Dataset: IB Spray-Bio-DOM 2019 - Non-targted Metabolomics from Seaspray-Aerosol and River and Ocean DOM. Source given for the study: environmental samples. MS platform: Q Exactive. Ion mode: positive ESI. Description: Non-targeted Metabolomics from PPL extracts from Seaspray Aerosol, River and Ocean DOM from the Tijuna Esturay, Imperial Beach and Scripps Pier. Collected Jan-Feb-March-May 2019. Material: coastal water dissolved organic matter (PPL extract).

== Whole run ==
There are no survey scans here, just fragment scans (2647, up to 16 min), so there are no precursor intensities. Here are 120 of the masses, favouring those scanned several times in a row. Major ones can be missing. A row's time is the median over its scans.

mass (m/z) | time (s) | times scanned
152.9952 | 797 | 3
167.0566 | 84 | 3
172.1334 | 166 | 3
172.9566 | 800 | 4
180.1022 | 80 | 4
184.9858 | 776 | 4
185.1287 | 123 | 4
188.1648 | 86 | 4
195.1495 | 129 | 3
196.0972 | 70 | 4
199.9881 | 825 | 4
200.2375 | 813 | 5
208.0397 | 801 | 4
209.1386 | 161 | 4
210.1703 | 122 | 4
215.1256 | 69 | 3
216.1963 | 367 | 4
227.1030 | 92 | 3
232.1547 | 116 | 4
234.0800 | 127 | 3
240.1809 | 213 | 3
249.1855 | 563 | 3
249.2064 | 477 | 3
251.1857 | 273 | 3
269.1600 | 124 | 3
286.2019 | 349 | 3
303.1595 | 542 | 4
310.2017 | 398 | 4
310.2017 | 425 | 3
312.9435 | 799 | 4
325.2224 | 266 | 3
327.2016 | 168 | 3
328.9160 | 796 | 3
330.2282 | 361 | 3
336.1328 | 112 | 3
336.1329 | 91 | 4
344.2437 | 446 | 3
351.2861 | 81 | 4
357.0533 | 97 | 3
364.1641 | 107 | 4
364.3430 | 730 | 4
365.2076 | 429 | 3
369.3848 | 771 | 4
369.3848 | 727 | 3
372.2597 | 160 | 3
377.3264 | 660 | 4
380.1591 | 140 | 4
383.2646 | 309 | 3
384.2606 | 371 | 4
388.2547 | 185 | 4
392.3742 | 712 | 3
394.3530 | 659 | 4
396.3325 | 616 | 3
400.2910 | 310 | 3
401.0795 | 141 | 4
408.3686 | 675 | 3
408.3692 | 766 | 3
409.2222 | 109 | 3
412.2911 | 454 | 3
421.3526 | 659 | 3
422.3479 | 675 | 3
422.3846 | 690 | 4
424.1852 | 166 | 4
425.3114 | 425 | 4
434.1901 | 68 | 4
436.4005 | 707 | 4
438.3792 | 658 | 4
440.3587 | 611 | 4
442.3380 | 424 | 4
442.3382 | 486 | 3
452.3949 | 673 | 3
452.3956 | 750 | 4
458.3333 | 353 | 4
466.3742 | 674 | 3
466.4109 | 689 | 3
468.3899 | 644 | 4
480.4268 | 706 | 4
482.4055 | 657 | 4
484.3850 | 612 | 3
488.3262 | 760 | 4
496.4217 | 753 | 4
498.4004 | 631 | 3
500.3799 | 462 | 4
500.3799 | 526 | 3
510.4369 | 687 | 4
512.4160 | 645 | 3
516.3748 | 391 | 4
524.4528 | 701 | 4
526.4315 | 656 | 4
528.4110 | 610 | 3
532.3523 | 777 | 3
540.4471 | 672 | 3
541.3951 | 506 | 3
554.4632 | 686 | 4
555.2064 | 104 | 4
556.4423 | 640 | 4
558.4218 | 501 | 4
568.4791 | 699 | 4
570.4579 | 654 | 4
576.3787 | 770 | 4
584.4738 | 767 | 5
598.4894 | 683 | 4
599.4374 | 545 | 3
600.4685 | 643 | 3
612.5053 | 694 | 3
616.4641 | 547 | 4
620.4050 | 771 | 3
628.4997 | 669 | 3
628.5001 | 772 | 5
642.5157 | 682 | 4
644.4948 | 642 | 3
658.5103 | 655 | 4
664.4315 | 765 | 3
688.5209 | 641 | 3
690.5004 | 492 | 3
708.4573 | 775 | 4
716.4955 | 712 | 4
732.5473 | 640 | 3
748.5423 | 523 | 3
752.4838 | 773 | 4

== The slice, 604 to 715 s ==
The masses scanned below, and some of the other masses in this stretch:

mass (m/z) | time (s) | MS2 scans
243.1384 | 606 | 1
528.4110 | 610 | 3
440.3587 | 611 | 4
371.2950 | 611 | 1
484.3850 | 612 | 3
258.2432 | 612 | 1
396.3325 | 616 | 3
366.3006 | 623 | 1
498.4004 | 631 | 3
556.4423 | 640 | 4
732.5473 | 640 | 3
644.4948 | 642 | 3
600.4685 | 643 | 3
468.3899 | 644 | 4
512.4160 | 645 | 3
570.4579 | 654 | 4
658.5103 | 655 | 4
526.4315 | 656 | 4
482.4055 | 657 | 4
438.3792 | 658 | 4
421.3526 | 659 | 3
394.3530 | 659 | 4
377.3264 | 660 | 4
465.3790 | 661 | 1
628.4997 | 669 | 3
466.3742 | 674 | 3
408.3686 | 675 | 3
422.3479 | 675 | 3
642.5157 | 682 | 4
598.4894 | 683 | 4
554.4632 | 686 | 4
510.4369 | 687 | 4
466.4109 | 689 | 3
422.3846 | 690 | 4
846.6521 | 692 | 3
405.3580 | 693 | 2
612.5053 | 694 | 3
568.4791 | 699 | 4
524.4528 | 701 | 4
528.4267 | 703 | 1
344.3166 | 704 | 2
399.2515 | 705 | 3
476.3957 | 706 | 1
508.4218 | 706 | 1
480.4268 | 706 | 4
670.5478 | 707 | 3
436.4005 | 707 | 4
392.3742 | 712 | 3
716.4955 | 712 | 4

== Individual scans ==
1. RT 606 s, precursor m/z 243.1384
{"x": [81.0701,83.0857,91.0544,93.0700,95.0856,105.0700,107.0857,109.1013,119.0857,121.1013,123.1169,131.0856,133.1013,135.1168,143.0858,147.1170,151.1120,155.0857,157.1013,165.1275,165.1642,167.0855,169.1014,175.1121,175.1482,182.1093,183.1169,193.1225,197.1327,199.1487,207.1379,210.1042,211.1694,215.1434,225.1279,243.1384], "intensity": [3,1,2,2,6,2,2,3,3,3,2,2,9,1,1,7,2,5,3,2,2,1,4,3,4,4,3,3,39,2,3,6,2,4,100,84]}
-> Composition C16H19O2+; not identified further. May be an in-source fragment. (p = 1.00).
Annotated peaks:
  95.0856 = C7H11+
  147.1170 = C11H15+
  155.0857 = C12H11+
  197.1327 = C15H17+
  225.1279 = C16H17O+
  243.1384 = C16H19O2+ (precursor)

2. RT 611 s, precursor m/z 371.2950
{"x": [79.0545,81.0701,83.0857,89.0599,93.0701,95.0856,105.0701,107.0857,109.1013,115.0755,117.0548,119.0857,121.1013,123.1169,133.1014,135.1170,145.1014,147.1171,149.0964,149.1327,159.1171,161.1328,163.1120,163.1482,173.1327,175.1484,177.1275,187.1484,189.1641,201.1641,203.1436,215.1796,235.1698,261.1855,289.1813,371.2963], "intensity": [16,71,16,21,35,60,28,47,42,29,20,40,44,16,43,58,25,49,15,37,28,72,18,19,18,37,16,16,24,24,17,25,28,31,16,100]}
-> Composition C25H39O2+; not identified further. (p = 1.00). Likely class: Steroids and steroid derivatives.
Annotated peaks:
  79.0545 = C6H7+
  81.0701 = C6H9+
  83.0857 = C6H11+
  93.0701 = C7H9+
  95.0856 = C7H11+
  105.0701 = C8H9+
  107.0857 = C8H11+
  109.1013 = C8H13+
  115.0755 = C6H11O2+
  119.0857 = C9H11+
  121.1013 = C9H13+
  123.1169 = C9H15+
  135.1170 = C10H15+
  145.1014 = C11H13+
  147.1171 = C11H15+
  149.0964 = C10H13O+
  149.1327 = C11H17+
  159.1171 = C12H15+
  161.1328 = C12H17+
  163.1120 = C11H15O+
  163.1482 = C12H19+
  173.1327 = C13H17+
  175.1484 = C13H19+
  177.1275 = C12H17O+
  187.1484 = C14H19+
  189.1641 = C14H21+
  201.1641 = C15H21+
  203.1436 = C14H19O+
  215.1796 = C16H23+
  235.1698 = C15H23O2+
  261.1855 = C17H25O2+
  371.2963 = C25H39O2+ (precursor)

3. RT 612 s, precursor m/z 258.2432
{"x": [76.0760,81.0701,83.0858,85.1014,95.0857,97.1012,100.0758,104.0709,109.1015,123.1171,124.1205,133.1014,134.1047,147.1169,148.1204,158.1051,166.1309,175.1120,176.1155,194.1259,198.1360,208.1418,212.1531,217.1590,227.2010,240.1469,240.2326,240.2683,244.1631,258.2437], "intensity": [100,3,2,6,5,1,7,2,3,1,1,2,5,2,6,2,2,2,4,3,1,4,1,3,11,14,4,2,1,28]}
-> Ion C15H32NO2+, likely [M+H]+ of C15H31NO2; structure open. (p = 0.91).
Annotated peaks:
  76.0760 = C3H10NO+
  85.1014 = C6H13+
  95.0857 = C7H11+
  100.0758 = C5H10NO+
  227.2010 = C14H27O2+
  240.2326 = C15H30NO+
  258.2437 = C15H32NO2+ (precursor)

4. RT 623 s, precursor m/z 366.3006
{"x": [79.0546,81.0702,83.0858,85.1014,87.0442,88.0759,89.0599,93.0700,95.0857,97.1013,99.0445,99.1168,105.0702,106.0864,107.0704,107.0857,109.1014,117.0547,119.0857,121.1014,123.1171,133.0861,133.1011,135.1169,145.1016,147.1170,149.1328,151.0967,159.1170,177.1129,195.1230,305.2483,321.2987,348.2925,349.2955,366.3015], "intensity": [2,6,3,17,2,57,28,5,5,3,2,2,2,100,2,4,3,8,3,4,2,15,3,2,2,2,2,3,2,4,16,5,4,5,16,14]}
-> A weak lead: FA 18:3 amide of diethanolamine, C22H39NO3, [M+H]+. (p = 0.60).
Annotated peaks:
  81.0702 = C6H9+
  85.1014 = C6H13+
  88.0759 = C4H10NO+
  93.0700 = C7H9+
  95.0857 = C7H11+
  106.0864 = C4H12NO2+
  107.0857 = C8H11+
  117.0547 = C5H9O3+
  121.1014 = C9H13+
  305.2483 = C20H33O2+
  366.3015 = C22H40NO3+ (precursor)

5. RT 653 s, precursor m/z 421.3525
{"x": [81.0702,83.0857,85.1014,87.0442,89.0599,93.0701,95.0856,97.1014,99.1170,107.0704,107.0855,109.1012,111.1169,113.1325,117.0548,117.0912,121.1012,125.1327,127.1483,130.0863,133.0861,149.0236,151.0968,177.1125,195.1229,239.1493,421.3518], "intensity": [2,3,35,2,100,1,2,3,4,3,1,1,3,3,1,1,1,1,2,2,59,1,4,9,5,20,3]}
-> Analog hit: Laureth-5 | CCCCCCCCCCCCOCCOCCOCCOCCOCCO | [M+H]+ | delta +14.0157 | +CH2. Likely C23H48O6, observed as [M+H]+. Likely change: one more CH2 (methylated form or homolog). The formula is firmer than the structure.
Annotated peaks:
  85.1014 = C6H13+
  97.1014 = C7H13+
  99.1170 = C7H15+
  111.1169 = C8H15+
  113.1325 = C8H17+
  117.0912 = C6H13O2+
  125.1327 = C9H17+
  127.1483 = C9H19+
  151.0968 = C6H15O4+
  195.1229 = C8H19O5+
  239.1493 = C10H23O6+
  421.3518 = C23H49O6+ (precursor)

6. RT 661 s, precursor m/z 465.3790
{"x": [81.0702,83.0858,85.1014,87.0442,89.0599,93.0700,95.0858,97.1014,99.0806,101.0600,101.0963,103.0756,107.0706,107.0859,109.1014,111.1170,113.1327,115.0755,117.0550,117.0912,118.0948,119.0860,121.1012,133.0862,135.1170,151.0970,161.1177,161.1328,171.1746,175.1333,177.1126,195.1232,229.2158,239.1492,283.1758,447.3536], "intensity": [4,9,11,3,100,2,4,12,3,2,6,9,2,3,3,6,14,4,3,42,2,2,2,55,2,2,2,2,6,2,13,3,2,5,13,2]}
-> Best ion formula, uncertain: C25H53O7+. (p = 0.63).
Annotated peaks:
  83.0858 = C6H11+
  85.1014 = C6H13+
  95.0858 = C7H11+
  97.1014 = C7H13+
  101.0963 = C6H13O+
  103.0756 = C5H11O2+
  111.1170 = C8H15+
  113.1327 = C8H17+
  117.0912 = C6H13O2+
  171.1746 = C11H23O+
  239.1492 = C10H23O6+
  283.1758 = C12H27O7+

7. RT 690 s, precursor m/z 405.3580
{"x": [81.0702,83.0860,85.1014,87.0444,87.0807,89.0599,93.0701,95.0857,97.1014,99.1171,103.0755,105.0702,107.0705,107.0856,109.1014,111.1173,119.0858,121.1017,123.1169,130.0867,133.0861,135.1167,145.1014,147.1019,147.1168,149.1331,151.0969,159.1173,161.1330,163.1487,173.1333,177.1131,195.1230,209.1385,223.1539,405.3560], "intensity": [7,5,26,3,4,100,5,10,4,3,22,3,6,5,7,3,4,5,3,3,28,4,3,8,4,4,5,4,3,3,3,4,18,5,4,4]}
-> Composition C23H49O5+; not identified further. This ion alone may not settle the call. (p = 0.91).
Annotated peaks:
  81.0702 = C6H9+
  83.0860 = C6H11+
  85.1014 = C6H13+
  93.0701 = C7H9+
  95.0857 = C7H11+
  97.1014 = C7H13+
  103.0755 = C5H11O2+
  107.0705 = C4H11O3+
  107.0856 = C8H11+
  109.1014 = C8H13+
  121.1017 = C9H13+
  147.1019 = C7H15O3+
  147.1168 = C11H15+
  151.0969 = C6H15O4+
  195.1230 = C8H19O5+
  209.1385 = C9H21O5+
  405.3560 = C23H49O5+ (precursor)

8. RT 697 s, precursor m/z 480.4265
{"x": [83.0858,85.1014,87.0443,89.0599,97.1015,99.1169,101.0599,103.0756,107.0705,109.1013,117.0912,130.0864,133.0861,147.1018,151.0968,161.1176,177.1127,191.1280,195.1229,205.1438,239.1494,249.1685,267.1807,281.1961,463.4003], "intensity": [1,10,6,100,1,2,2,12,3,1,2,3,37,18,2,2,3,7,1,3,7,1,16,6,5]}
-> Ion C26H58NO6+, likely [M+NH4]+ of C26H54O6; structure open. (p = 0.95). Likely class: Organooxygen compounds.
Possible structures for C26H54O6 [M+NH4]+ (probability):
  CCCCCCCCCCCCCCOCC(C)OCC(C)OCCOCCOCCO, p=0.21
  2-[2-[2-[2-(2-hexadecoxyethoxy)ethoxy]ethoxy]ethoxy]ethanol, CCCCCCCCCCCCCCCCOCCOCCOCCOCCOCCO, p=0.04
  not listed, p=0.75
Annotated peaks:
  85.1014 = C6H13+
  87.0443 = C4H7O2+
  103.0756 = C5H11O2+
  147.1018 = C7H15O3+
  191.1280 = C9H19O4+
  239.1494 = C10H23O6+
  267.1807 = C12H27O6+
  281.1961 = C13H29O6+
  463.4003 = C26H55O6+

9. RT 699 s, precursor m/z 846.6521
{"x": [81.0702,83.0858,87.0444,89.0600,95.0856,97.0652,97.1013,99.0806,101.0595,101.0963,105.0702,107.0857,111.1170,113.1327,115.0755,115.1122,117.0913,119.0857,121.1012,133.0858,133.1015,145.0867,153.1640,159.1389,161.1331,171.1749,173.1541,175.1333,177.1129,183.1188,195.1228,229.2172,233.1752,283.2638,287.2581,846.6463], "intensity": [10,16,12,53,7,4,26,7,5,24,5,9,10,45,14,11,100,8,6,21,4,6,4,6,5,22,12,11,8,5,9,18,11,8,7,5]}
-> Ion C43H92NO14+, likely [M+NH4]+ of C43H88O14; structure open. (p = 0.92). Likely class: Organooxygen compounds.
Annotated peaks:
  81.0702 = C6H9+
  83.0858 = C6H11+
  87.0444 = C4H7O2+
  89.0600 = C4H9O2+
  95.0856 = C7H11+
  97.0652 = C6H9O+
  97.1013 = C7H13+
  99.0806 = C6H11O+
  101.0595 = C5H9O2+
  101.0963 = C6H13O+
  105.0702 = C8H9+
  107.0857 = C8H11+
  111.1170 = C8H15+
  113.1327 = C8H17+
  115.0755 = C6H11O2+
  115.1122 = C7H15O+
  117.0913 = C6H13O2+
  119.0857 = C9H11+
  121.1012 = C9H13+
  145.0867 = C7H13O3+
  153.1640 = C11H21+
  159.1389 = C9H19O2+
  161.1331 = C12H17+
  171.1749 = C11H23O+
  173.1541 = C10H21O2+
  175.1333 = C9H19O3+
  177.1129 = C8H17O4+
  195.1228 = C8H19O5+
  229.2172 = C14H29O2+
  233.1752 = C12H25O4+
  283.2638 = C18H35O2+
  287.2581 = C17H35O3+
  846.6463 = C43H92NO14+ (precursor)

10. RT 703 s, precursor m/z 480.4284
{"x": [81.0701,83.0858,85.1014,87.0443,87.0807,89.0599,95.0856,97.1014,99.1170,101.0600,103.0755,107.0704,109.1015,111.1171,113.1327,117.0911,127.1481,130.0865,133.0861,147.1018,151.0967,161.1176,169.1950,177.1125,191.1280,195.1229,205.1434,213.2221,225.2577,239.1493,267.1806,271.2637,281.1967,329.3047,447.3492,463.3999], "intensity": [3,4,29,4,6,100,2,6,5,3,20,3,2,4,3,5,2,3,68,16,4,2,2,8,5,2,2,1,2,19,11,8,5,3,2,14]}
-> Ion C26H58NO6+, likely [M+NH4]+ of C26H54O6; structure open. (p = 0.94). Likely class: Organooxygen compounds.
Possible structures for C26H54O6 [M+NH4]+ (probability):
  CCCCCCCCCCCCCCOCC(C)OCC(C)OCCOCCOCCO, p=0.21
  2-[2-[2-[2-(2-hexadecoxyethoxy)ethoxy]ethoxy]ethoxy]ethanol, CCCCCCCCCCCCCCCCOCCOCCOCCOCCOCCO, p=0.04
  not listed, p=0.75
Annotated peaks:
  85.1014 = C6H13+
  87.0807 = C5H11O+
  97.1014 = C7H13+
  99.1170 = C7H15+
  103.0755 = C5H11O2+
  117.0911 = C6H13O2+
  147.1018 = C7H15O3+
  191.1280 = C9H19O4+
  239.1493 = C10H23O6+
  267.1806 = C12H27O6+
  281.1967 = C13H29O6+
  463.3999 = C26H55O6+

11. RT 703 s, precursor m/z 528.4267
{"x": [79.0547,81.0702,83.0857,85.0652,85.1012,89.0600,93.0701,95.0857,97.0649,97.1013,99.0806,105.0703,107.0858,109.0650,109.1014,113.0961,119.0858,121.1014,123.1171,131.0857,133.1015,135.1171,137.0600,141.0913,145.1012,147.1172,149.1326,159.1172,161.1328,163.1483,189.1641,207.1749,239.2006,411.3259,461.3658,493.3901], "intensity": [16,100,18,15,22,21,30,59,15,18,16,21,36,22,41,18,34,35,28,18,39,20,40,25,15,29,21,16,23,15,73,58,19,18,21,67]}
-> Composition C30H58NO6+; not identified further. (p = 0.97).
Annotated peaks:
  79.0547 = C6H7+
  81.0702 = C6H9+
  83.0857 = C6H11+
  85.0652 = C5H9O+
  85.1012 = C6H13+
  93.0701 = C7H9+
  95.0857 = C7H11+
  97.0649 = C6H9O+
  97.1013 = C7H13+
  99.0806 = C6H11O+
  105.0703 = C8H9+
  107.0858 = C8H11+
  109.0650 = C7H9O+
  109.1014 = C8H13+
  113.0961 = C7H13O+
  119.0858 = C9H11+
  121.1014 = C9H13+
  123.1171 = C9H15+
  131.0857 = C10H11+
  135.1171 = C10H15+
  137.0600 = C8H9O2+
  141.0913 = C8H13O2+
  145.1012 = C11H13+
  147.1172 = C11H15+
  149.1326 = C11H17+
  159.1172 = C12H15+
  161.1328 = C12H17+
  163.1483 = C12H19+
  189.1641 = C14H21+
  207.1749 = C14H23O+
  239.2006 = C15H27O2+
  411.3259 = C28H43O2+
  493.3901 = C30H53O5+

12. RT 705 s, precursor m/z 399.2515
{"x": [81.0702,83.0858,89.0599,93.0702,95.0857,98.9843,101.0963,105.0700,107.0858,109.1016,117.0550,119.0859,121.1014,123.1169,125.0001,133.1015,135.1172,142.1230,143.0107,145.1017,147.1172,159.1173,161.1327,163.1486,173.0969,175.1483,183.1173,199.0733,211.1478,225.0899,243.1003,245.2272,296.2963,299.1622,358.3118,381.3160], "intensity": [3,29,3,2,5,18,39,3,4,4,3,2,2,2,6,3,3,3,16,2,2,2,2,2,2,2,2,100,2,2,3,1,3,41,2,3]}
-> Tentative: Tri(butoxyethyl)phosphate (C18H39O7P, [M+H]+), CCCCOCCOP(=O)(OCCOCCCC)OCCOCCCC, or a close isomer.
Annotated peaks:
  83.0858 = C6H11+
  98.9843 = H4O4P+
  101.0963 = C6H13O+
  125.0001 = C2H6O4P+
  143.0107 = C2H8O5P+
  199.0733 = C6H16O5P+
  225.0899 = C8H18O5P+
  243.1003 = C8H20O6P+
  299.1622 = C12H28O6P+

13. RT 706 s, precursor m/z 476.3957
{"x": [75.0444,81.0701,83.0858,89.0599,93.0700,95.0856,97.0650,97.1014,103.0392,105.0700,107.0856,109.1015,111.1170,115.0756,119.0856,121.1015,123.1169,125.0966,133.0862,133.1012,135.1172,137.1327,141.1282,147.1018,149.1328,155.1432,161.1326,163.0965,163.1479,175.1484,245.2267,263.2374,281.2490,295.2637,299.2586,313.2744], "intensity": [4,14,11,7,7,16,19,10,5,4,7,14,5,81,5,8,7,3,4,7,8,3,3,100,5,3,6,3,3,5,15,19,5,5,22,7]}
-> Ion C26H54NO6+, likely [M+NH4]+ of C26H50O6; structure open. (p = 0.95). Likely class: Fatty Acyls.
Annotated peaks:
  75.0444 = C3H7O2+
  81.0701 = C6H9+
  83.0858 = C6H11+
  93.0700 = C7H9+
  95.0856 = C7H11+
  97.0650 = C6H9O+
  97.1014 = C7H13+
  103.0392 = C4H7O3+
  107.0856 = C8H11+
  109.1015 = C8H13+
  111.1170 = C8H15+
  115.0756 = C6H11O2+
  119.0856 = C9H11+
  121.1015 = C9H13+
  123.1169 = C9H15+
  135.1172 = C10H15+
  147.1018 = C7H15O3+
  149.1328 = C11H17+
  161.1326 = C12H17+
  175.1484 = C13H19+
  245.2267 = C18H29+
  299.2586 = C18H35O3+
  313.2744 = C19H37O3+

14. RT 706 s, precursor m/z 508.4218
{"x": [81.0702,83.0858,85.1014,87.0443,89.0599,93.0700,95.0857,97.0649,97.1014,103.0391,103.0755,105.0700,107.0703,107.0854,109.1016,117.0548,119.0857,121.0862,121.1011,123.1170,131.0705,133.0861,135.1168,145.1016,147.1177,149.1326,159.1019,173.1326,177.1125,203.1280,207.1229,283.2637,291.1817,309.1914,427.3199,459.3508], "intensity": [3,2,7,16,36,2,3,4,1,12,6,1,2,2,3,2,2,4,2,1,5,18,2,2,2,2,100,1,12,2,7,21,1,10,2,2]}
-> Ion C27H58NO7+, likely [M+NH4]+ of C27H54O7; structure open. (p = 0.98).
Annotated peaks:
  85.1014 = C6H13+
  87.0443 = C4H7O2+
  103.0391 = C4H7O3+
  103.0755 = C5H11O2+
  131.0705 = C6H11O3+
  159.1019 = C8H15O3+
  207.1229 = C9H19O5+
  309.1914 = C14H29O7+

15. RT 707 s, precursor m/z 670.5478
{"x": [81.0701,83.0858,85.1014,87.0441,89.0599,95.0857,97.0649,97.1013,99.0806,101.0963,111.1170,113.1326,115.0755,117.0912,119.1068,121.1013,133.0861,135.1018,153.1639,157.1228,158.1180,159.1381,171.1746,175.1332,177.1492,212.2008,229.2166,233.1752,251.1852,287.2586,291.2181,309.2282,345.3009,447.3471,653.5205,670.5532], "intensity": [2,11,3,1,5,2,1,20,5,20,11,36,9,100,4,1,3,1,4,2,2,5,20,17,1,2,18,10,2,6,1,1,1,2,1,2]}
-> Ion C35H76NO10+, likely [M+NH4]+ of C35H72O10; structure open. (p = 0.94). Likely class: Organooxygen compounds.
Possible structures for C35H72O10 [M+NH4]+ (probability):
  CCCCCCCCOCC(C)OCC(C)OCC(C)OCC(C)OCC(C)OCC(C)OCC(C)OCC(C)OCC(C)O (in silico), p=0.14
  not listed, p=0.86
Annotated peaks:
  83.0858 = C6H11+
  97.1013 = C7H13+
  99.0806 = C6H11O+
  101.0963 = C6H13O+
  111.1170 = C8H15+
  113.1326 = C8H17+
  115.0755 = C6H11O2+
  117.0912 = C6H13O2+
  119.1068 = C6H15O2+
  153.1639 = C11H21+
  159.1381 = C9H19O2+
  171.1746 = C11H23O+
  175.1332 = C9H19O3+
  229.2166 = C14H29O2+
  233.1752 = C12H25O4+
  287.2586 = C17H35O3+
  670.5532 = C35H76NO10+ (precursor)

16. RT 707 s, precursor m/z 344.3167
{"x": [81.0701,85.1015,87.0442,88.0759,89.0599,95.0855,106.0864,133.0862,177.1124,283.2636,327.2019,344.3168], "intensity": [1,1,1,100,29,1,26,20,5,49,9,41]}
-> Ion C20H42NO3+, likely [M+H]+ of C20H41NO3; structure open. (p = 0.99).
Possible structures for C20H41NO3 [M+H]+ (probability):
  N,N-bis(2-hydroxyethyl)hexadecanamide, CCCCCCCCCCCCCCCC(=O)N(CCO)CCO, p=0.22
  2-(2-hydroxyethylamino)ethyl hexadecanoate, CCCCCCCCCCCCCCCC(=O)OCCNCCO (in silico), p=0.04
  not listed, p=0.74
Annotated peaks:
  88.0759 = C4H10NO+
  106.0864 = C4H12NO2+
  283.2636 = C18H35O2+
  344.3168 = C20H42NO3+ (precursor)

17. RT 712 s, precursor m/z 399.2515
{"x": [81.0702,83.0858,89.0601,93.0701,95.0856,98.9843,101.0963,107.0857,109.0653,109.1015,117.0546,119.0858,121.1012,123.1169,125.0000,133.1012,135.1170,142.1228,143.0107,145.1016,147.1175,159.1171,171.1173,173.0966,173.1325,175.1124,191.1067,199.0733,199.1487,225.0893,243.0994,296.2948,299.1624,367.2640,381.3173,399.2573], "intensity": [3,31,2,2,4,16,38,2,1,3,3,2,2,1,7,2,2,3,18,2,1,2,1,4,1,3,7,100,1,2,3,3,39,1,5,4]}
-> C18H39O7P, [M+H]+: Tri(butoxyethyl)phosphate or an isomer (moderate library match). CCCCOCCOP(=O)(OCCOCCCC)OCCOCCCC. Compound class: Organic acids and derivatives > Organic phosphoric acids and derivatives.
Annotated peaks:
  83.0858 = C6H11+
  98.9843 = H4O4P+
  101.0963 = C6H13O+
  125.0000 = C2H6O4P+
  143.0107 = C2H8O5P+
  199.0733 = C6H16O5P+
  225.0893 = C8H18O5P+
  243.0994 = C8H20O6P+
  299.1624 = C12H28O6P+

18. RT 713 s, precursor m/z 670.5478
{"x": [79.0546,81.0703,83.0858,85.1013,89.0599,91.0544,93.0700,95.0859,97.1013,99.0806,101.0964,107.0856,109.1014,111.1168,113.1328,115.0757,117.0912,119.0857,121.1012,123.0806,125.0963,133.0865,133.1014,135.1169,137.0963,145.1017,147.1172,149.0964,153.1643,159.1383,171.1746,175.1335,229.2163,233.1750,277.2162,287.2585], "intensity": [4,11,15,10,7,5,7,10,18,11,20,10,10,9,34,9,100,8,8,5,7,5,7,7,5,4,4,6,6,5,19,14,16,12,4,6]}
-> Ion C35H76NO10+, likely [M+NH4]+ of C35H72O10; structure open. (p = 0.91). Likely class: Organooxygen compounds.
Possible structures for C35H72O10 [M+NH4]+ (probability):
  CCCCCCCCOCC(C)OCC(C)OCC(C)OCC(C)OCC(C)OCC(C)OCC(C)OCC(C)OCC(C)O (in silico), p=0.14
  not listed, p=0.86
Annotated peaks:
  79.0546 = C6H7+
  81.0703 = C6H9+
  83.0858 = C6H11+
  85.1013 = C6H13+
  91.0544 = C7H7+
  93.0700 = C7H9+
  95.0859 = C7H11+
  97.1013 = C7H13+
  99.0806 = C6H11O+
  101.0964 = C6H13O+
  107.0856 = C8H11+
  109.1014 = C8H13+
  111.1168 = C8H15+
  113.1328 = C8H17+
  115.0757 = C6H11O2+
  117.0912 = C6H13O2+
  119.0857 = C9H11+
  121.1012 = C9H13+
  123.0806 = C8H11O+
  125.0963 = C8H13O+
  135.1169 = C10H15+
  137.0963 = C9H13O+
  145.1017 = C11H13+
  147.1172 = C11H15+
  149.0964 = C10H13O+
  153.1643 = C11H21+
  159.1383 = C9H19O2+
  171.1746 = C11H23O+
  175.1335 = C9H19O3+
  229.2163 = C14H29O2+
  233.1750 = C12H25O4+
  277.2162 = C18H29O2+
  287.2585 = C17H35O3+

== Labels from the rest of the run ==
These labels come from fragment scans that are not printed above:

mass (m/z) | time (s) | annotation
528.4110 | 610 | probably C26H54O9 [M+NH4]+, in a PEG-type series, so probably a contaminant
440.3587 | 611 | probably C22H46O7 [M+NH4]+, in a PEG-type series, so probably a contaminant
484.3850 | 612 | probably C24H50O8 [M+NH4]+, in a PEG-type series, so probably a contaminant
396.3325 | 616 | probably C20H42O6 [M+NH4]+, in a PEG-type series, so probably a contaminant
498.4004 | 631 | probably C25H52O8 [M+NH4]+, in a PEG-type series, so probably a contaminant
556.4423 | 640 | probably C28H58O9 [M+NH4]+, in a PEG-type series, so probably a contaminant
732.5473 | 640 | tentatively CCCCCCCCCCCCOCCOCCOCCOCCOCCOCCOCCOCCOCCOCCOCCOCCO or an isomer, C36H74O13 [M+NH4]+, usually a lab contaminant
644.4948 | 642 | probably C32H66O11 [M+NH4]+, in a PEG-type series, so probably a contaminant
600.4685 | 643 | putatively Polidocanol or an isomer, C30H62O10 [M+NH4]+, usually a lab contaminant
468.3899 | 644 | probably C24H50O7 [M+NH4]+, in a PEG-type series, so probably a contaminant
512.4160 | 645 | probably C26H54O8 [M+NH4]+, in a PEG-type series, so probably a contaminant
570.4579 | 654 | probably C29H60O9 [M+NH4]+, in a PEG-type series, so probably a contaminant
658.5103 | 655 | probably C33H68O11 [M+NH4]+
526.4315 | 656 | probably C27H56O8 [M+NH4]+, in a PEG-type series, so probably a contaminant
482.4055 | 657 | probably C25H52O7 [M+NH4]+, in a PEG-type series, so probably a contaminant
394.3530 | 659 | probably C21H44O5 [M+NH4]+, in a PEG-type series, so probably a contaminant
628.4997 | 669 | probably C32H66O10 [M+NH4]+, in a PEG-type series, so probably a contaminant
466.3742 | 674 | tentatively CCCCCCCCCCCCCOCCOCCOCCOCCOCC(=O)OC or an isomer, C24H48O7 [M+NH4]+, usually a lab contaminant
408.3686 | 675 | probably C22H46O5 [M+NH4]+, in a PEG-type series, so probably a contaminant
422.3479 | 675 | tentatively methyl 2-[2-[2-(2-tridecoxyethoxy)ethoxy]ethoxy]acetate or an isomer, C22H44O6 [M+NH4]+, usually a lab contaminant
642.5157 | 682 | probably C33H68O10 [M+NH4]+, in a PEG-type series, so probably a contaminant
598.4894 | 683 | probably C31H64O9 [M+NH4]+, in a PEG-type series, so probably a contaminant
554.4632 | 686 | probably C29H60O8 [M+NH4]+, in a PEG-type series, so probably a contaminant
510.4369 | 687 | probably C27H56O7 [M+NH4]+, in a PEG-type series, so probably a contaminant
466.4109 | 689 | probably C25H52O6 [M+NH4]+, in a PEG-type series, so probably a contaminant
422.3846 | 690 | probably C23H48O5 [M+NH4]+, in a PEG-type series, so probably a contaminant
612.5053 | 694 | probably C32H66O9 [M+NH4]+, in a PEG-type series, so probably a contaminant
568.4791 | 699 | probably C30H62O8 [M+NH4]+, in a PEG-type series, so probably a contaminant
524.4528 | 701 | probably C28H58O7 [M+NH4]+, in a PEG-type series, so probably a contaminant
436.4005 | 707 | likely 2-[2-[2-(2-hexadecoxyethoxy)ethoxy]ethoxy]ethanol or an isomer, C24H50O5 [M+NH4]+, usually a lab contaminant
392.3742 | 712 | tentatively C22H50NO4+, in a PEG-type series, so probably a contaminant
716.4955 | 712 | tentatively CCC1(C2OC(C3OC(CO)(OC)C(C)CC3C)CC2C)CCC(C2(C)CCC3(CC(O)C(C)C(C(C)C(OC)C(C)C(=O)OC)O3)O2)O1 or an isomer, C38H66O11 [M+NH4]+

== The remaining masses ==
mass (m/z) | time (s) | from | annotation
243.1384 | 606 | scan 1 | C16H19O2+
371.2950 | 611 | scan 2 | C25H39O2+
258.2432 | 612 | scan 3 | probably C15H31NO2 [M+H]+
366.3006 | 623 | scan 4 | tentatively FA 18:3 amide of diethanolamine, C22H39NO3 [M+H]+
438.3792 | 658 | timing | probably [M+NH4]+ of the molecule that gives 421.3526 (C23H48O6)
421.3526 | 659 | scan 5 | probably C23H48O6 [M+H]+
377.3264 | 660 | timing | probably [M+H]+ of the molecule that gives 394.3530 (C21H44O5), in a PEG-type series, so probably a contaminant
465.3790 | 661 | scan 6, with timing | probably [M+H]+ of the molecule that gives 482.4055 (C25H52O7), in a PEG-type series, so probably a contaminant
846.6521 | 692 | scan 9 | probably C43H88O14 [M+NH4]+, in a PEG-type series, so probably a contaminant
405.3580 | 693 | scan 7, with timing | probably [M+H]+ of the molecule that gives 422.3846 (C23H48O5), in a PEG-type series, so probably a contaminant
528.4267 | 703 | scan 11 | C30H58NO6+
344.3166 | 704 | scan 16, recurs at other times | probably C20H41NO3 [M+H]+ (perhaps background, or a peak's tail)
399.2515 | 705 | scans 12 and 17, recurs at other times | tentatively Tri(butoxyethyl)phosphate or an isomer, C18H39O7P [M+H]+, usually a lab contaminant (perhaps background, or a peak's tail)
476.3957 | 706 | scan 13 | probably C26H50O6 [M+NH4]+
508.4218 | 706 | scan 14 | probably C27H54O7 [M+NH4]+
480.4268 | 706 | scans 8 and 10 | probably C26H54O6 [M+NH4]+, in a PEG-type series, so probably a contaminant
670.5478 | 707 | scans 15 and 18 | probably C35H72O10 [M+NH4]+, in a PEG-type series, so probably a contaminant

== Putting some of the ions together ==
- At 657 s, 2 masses probably come from one molecule, C25H52O7, in a PEG-type series, so probably a contaminant: 482.4055 [M+NH4]+ and 465.3790 [M+H]+.
- At 659 s, 2 masses probably come from one molecule, C23H48O6: 421.3526 [M+H]+ and 438.3792 [M+NH4]+.
- At 659 s, 2 masses probably come from one molecule, C21H44O5, in a PEG-type series, so probably a contaminant: 394.3530 [M+NH4]+ and 377.3264 [M+H]+.
- At 690 s, 2 masses probably come from one molecule, C23H48O5, in a PEG-type series, so probably a contaminant: 422.3846 [M+NH4]+ and 405.3580 [M+H]+.